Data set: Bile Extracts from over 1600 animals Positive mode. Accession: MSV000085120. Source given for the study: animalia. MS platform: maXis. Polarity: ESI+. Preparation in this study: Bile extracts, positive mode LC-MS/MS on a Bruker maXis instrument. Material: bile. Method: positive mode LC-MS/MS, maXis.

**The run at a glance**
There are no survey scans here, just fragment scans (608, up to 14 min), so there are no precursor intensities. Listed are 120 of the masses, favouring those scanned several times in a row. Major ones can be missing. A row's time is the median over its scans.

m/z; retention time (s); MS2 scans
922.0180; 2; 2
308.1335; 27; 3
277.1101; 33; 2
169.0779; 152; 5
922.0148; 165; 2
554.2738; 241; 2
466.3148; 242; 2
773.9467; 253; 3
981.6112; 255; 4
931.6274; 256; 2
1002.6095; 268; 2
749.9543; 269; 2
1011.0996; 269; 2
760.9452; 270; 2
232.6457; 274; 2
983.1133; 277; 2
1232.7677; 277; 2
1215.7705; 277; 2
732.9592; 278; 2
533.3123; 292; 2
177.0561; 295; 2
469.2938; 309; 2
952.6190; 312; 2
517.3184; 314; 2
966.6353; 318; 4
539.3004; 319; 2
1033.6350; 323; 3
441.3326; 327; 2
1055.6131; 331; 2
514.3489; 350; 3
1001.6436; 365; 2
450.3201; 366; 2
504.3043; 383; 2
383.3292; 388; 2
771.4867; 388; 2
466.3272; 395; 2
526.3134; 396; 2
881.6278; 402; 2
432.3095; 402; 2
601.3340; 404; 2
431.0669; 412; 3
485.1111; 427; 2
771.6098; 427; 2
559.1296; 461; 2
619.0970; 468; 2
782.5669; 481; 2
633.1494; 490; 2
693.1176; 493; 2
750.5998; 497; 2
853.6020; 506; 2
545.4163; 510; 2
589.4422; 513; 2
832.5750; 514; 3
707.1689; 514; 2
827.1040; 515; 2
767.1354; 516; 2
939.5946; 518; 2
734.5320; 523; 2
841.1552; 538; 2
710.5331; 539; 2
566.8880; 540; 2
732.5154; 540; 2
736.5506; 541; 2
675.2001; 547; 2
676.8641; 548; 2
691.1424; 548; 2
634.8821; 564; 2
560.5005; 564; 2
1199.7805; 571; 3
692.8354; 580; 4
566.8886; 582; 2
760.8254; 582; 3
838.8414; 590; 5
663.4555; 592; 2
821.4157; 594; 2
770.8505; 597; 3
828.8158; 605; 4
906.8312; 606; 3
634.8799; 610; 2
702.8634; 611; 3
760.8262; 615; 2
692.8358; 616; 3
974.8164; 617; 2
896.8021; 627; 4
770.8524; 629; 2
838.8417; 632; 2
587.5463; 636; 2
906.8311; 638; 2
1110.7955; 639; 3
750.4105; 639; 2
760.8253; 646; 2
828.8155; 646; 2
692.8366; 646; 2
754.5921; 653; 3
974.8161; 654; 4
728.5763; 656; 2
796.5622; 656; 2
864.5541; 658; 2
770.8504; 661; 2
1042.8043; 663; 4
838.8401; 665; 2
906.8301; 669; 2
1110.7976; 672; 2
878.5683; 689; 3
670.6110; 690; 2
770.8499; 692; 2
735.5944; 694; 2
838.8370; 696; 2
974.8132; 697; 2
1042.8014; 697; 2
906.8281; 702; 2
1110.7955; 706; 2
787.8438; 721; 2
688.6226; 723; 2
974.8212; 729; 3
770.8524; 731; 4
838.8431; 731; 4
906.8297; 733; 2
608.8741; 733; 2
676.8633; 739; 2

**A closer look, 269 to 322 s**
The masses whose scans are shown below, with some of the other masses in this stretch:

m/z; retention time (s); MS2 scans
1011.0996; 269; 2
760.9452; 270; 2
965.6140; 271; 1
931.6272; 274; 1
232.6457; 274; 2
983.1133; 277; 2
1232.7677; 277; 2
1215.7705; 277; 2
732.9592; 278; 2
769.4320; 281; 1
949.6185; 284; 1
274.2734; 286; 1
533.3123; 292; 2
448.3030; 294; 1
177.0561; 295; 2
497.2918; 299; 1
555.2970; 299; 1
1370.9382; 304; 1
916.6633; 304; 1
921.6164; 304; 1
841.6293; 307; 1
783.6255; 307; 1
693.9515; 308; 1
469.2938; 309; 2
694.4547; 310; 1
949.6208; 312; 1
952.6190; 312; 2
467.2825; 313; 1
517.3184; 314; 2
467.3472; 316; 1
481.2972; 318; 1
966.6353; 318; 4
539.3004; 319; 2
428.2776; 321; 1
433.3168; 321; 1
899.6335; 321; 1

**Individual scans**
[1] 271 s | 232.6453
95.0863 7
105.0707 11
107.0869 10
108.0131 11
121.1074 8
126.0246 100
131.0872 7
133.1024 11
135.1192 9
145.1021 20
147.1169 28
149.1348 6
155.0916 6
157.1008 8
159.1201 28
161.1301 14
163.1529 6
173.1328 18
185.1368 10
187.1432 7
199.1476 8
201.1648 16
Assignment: Unassigned.

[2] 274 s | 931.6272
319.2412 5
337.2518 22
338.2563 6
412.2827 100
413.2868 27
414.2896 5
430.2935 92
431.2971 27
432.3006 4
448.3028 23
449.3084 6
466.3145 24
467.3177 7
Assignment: The ion is C52H87N2O12+. Class: Steroids and steroid derivatives.
Annotated peaks:
448.3028: C33H38N+

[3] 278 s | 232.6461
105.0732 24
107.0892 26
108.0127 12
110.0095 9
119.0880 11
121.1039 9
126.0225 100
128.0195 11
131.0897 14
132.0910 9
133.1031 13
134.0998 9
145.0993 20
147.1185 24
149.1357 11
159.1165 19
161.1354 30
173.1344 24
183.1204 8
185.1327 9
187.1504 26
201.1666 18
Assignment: Not annotated.

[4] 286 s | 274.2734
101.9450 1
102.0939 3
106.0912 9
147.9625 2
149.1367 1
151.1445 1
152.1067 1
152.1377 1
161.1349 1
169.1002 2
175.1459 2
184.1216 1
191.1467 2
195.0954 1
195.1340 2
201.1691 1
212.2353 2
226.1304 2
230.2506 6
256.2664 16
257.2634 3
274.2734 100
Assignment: The ion is C16H36NO2+.

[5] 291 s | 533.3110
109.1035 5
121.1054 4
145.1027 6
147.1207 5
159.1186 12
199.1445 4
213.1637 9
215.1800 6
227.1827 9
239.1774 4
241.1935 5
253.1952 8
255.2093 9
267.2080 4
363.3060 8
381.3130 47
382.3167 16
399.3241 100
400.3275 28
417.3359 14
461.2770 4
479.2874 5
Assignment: The ion is C27H49O8S+. Some main peaks are unassigned, so the spectrum may be mixed.

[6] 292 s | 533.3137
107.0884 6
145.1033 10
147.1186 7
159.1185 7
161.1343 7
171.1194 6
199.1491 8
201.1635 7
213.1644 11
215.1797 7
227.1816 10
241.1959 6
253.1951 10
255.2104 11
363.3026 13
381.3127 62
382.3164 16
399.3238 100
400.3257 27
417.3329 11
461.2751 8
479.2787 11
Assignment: The ion is C27H49O8S+. Some main peaks are unassigned, so the spectrum may be mixed.

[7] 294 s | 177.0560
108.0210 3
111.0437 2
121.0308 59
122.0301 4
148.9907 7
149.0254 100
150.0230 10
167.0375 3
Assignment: Tentative composition C7H13O3S+. May be an in-source fragment.

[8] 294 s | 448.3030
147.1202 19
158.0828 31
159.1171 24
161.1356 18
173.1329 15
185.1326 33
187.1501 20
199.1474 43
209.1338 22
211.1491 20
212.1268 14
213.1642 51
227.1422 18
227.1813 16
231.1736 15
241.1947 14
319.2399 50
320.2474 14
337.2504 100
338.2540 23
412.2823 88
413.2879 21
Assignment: [M+H-H2O]+ of C26H43NO6; best candidate, uncertain: glycocholic acid, CC(CCC(=O)NCC(=O)O)C1CCC2C3C(O)CC4CC(O)CCC4(C)C3CC(O)C12C. Class: Steroids and steroid derivatives.
Candidates for C26H43NO6 [M+H-H2O]+, with the chance of each:
glycocholic acid, CC(CCC(=O)NCC(=O)O)C1CCC2C3C(O)CC4CC(O)CCC4(C)C3CC(O)C12C 0.68
CC(CCC(=O)NCC(=O)O)C1CCC2C3(O)CCC4CC(O)CCC4(C)C3CC(O)C12C 0.03
not listed 0.29
Annotated peaks:
158.0828: C7H12NO3+
159.1171: C12H15+
173.1329: C13H17+
185.1326: C14H17+
187.1501: C14H19+
199.1474: C15H19+
209.1338: C16H17+
211.1491: C16H19+
213.1642: C16H21+
227.1422: C16H19O+
227.1813: C17H23+
231.1736: C16H23O+
241.1947: C18H25+
320.2474: C16H34NO5+ loss of C10H8

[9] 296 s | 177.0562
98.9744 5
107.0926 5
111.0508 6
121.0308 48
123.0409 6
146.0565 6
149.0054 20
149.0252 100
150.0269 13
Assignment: Tentative composition C7H13O3S+. May be an in-source fragment.

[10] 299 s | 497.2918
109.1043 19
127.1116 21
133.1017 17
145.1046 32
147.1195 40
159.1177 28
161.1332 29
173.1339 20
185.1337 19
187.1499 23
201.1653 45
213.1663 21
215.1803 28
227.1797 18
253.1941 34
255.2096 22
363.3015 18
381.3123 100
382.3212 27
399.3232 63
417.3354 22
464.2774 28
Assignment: The ion is C27H45O6S+. Class: Steroids and steroid derivatives.
Annotated peaks:
127.1116: C8H15O+
133.1017: C10H13+
145.1046: C8H17S+
159.1177: C12H15+
161.1332: C12H17+
173.1339: C13H17+
185.1337: C14H17+
187.1499: C14H19+
201.1653: C15H21+
213.1663: C16H21+
215.1803: C16H23+
227.1797: C17H23+
253.1941: C19H25+
417.3354: C27H45O3+ loss of SO3

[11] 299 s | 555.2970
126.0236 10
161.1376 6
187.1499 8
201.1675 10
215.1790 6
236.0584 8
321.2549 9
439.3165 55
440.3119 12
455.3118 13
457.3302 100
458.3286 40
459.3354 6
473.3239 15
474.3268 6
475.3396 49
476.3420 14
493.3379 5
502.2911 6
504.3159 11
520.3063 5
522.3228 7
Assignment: C27H48NaO8S+; most likely C27H48O8S as [M+Na]+. No structure assigned. Class: Steroids and steroid derivatives.
Candidates for C27H48O8S [M+Na]+, with the chance of each:
CC(CO)C(CCC(C)C1CCC2C3C(O)CC4CC(O)CCC4(C)C3CC(O)C12C)OS(=O)(=O)O (in silico) 0.07
CC(CCCC(CO)CO)C1CCC2C3C(O)CC4CC(OS(=O)(=O)O)CCC4(C)C3CC(O)C12C 0.03
not listed 0.90
Annotated peaks:
161.1376: C9H21S+
187.1499: C14H19+
201.1675: C12H25S+
457.3302: C27H46NaO4+ loss of H2O4S
473.3239: C27H46NaO5+ loss of H2O3S
475.3396: C27H48NaO5+ loss of SO3

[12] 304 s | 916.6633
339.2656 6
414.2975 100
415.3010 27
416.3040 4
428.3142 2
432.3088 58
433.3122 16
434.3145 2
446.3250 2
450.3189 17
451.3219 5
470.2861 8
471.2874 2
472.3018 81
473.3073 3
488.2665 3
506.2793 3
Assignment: The ion is C52H90N3O10+. Another ion of the same compound would help confirm this.
Annotated peaks:
339.2656: C19H35N2O3+
414.2975: C21H40N3O5+
432.3088: C21H42N3O6+

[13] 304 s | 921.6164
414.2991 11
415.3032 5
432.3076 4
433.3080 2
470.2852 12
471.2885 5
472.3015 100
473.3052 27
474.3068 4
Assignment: The ion is C52H86N2NaO10+. Class: Steroids and steroid derivatives.

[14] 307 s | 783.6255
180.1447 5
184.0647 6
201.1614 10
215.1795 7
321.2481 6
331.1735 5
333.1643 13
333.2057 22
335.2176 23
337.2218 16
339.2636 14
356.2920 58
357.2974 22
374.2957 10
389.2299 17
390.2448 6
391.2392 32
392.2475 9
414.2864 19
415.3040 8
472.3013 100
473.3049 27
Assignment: Tentative composition C48H83N2O6+. A better scan would help confirm this.
Candidates for C24H41NO3 [2M+H]+, with the chance of each:
CC(CCC(N)=O)C1CCC2C3C(O)CC4CC(O)CCC4(C)C3CCC12C 0.17
CC(CCC(N)=O)C1CCC2C3CC(O)C4CC(O)CCC4(C)C3CCC12C (in silico) 0.13
not listed 0.70
Annotated peaks:
201.1614: C10H21N2O2+
215.1795: C16H23+
331.1735: C23H23O2+
335.2176: C15H31N2O6+
339.2636: C19H35N2O3+
389.2299: C30H29+
390.2448: C26H32NO2+
391.2392: C25H31N2O2+
414.2864: C22H40NO6+

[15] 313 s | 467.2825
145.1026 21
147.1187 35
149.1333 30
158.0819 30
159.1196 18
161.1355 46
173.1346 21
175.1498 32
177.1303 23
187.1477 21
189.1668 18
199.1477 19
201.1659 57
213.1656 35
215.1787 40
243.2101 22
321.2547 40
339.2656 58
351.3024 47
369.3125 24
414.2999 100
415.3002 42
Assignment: Tentative composition C26H43O5S+. A better scan would help confirm this.
Annotated peaks:
145.1026: C11H13+
147.1187: C11H15+
149.1333: C11H17+
159.1196: C9H19S+
161.1355: C9H21S+
173.1346: C13H17+
175.1498: C13H19+
177.1303: C9H21OS+
187.1477: C14H19+
189.1668: C11H25S+
199.1477: C15H19+
201.1659: C15H21+
213.1656: C16H21+
215.1787: C16H23+
243.2101: C18H27+

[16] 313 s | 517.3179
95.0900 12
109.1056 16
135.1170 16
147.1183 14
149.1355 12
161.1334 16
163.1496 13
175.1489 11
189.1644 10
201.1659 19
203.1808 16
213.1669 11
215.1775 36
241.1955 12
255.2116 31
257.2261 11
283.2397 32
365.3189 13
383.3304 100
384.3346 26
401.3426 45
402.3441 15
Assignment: The ion is C27H49O7S+. A better scan would help confirm this.

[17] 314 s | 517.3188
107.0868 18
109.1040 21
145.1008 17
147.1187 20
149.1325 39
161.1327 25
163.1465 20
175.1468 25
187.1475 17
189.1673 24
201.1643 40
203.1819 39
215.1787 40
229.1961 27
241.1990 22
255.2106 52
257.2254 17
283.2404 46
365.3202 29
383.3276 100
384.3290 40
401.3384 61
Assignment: The ion is C27H49O7S+. A better scan would help confirm this.
Annotated peaks:
107.0868: C8H11+
145.1008: C11H13+
147.1187: C11H15+
149.1325: C11H17+
161.1327: C12H17+
187.1475: C14H19+
189.1673: C11H25S+
201.1643: C15H21+
203.1819: C15H23+
215.1787: C16H23+
229.1961: C17H25+
241.1990: C15H29S+
255.2106: C19H27+
257.2254: C19H29+

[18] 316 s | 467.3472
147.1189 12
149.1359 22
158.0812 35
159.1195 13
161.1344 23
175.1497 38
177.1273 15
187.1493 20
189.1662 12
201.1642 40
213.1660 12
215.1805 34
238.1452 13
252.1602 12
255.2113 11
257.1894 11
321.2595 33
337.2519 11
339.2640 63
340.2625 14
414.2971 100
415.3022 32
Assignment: The ion is C26H47N2O5+. Another ion of the same compound would help confirm this.
Annotated peaks:
147.1189: C11H15+
158.0812: C7H12NO3+
161.1344: C12H17+
175.1497: C13H19+
177.1273: C12H17O+
187.1493: C14H19+
189.1662: C14H21+
201.1642: C15H21+
213.1660: C16H21+
215.1805: C16H23+
238.1452: C13H20NO3+
252.1602: C14H22NO3+
255.2113: C19H27+
257.1894: C13H25N2O3+
321.2595: C24H33+
339.2640: C19H35N2O3+ loss of C7H12O2

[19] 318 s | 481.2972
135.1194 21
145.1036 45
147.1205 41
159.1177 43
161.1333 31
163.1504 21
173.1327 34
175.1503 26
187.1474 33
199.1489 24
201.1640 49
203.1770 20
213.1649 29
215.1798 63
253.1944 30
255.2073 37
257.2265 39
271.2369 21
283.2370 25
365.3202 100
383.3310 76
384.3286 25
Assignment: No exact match. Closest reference: CARP toxin, CC(CCCC(CO)COS(=O)(=O)O)C1CCC2C3C(O)CC4CC(O)CCC4(C)C3CC(O)C12C ([M+H-H2O]+ 515.3037), shifted by -34.0055 (-H2O2). That gives C27H45O5S+. Treat the relationship as a lead only.
Annotated peaks:
147.1205: C8H19S+
159.1177: C12H15+
161.1333: C12H17+
163.1504: C12H19+
173.1327: C13H17+
175.1503: C13H19+
187.1474: C14H19+
199.1489: C15H19+
201.1640: C15H21+
213.1649: C16H21+
215.1798: C16H23+
253.1944: C19H25+
257.2265: C19H29+
383.3310: C27H43O+ loss of H2O4S

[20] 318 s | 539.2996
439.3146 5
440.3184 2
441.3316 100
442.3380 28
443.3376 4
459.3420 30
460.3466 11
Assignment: Tentative composition C27H48NaO7S+. A better scan would help confirm this.

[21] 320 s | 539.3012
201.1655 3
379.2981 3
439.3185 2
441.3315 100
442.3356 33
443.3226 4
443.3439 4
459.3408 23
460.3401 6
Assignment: Tentative composition C27H48NaO7S+. A better scan would help confirm this.

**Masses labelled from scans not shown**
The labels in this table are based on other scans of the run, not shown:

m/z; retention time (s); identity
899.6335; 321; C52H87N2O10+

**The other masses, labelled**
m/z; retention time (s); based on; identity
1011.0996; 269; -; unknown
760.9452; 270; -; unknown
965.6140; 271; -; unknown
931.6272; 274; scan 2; C52H87N2O12+
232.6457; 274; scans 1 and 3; unknown
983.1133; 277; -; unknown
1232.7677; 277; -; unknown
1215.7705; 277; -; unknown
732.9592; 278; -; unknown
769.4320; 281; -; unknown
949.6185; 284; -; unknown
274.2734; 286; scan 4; probably C16H36NO2+
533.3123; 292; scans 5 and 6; probably C27H49O8S+ (the spectrum may be mixed)
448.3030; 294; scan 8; tentatively glycocholic acid, C26H43NO6 [M+H-H2O]+
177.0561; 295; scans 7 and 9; tentatively C7H13O3S+
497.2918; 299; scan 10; C27H45O6S+
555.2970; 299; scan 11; probably C27H48O8S [M+Na]+
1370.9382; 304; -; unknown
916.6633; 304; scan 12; probably C52H90N3O10+
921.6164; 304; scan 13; C52H86N2NaO10+
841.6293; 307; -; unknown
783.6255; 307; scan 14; tentatively C48H83N2O6+
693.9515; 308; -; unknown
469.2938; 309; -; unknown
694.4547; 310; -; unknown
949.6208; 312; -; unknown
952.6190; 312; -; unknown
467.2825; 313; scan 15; tentatively C26H43O5S+
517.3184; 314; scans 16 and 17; probably C27H49O7S+
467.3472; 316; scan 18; probably C26H47N2O5+
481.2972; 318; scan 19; C27H45O5S+
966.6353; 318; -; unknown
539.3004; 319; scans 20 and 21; tentatively C27H48NaO7S+
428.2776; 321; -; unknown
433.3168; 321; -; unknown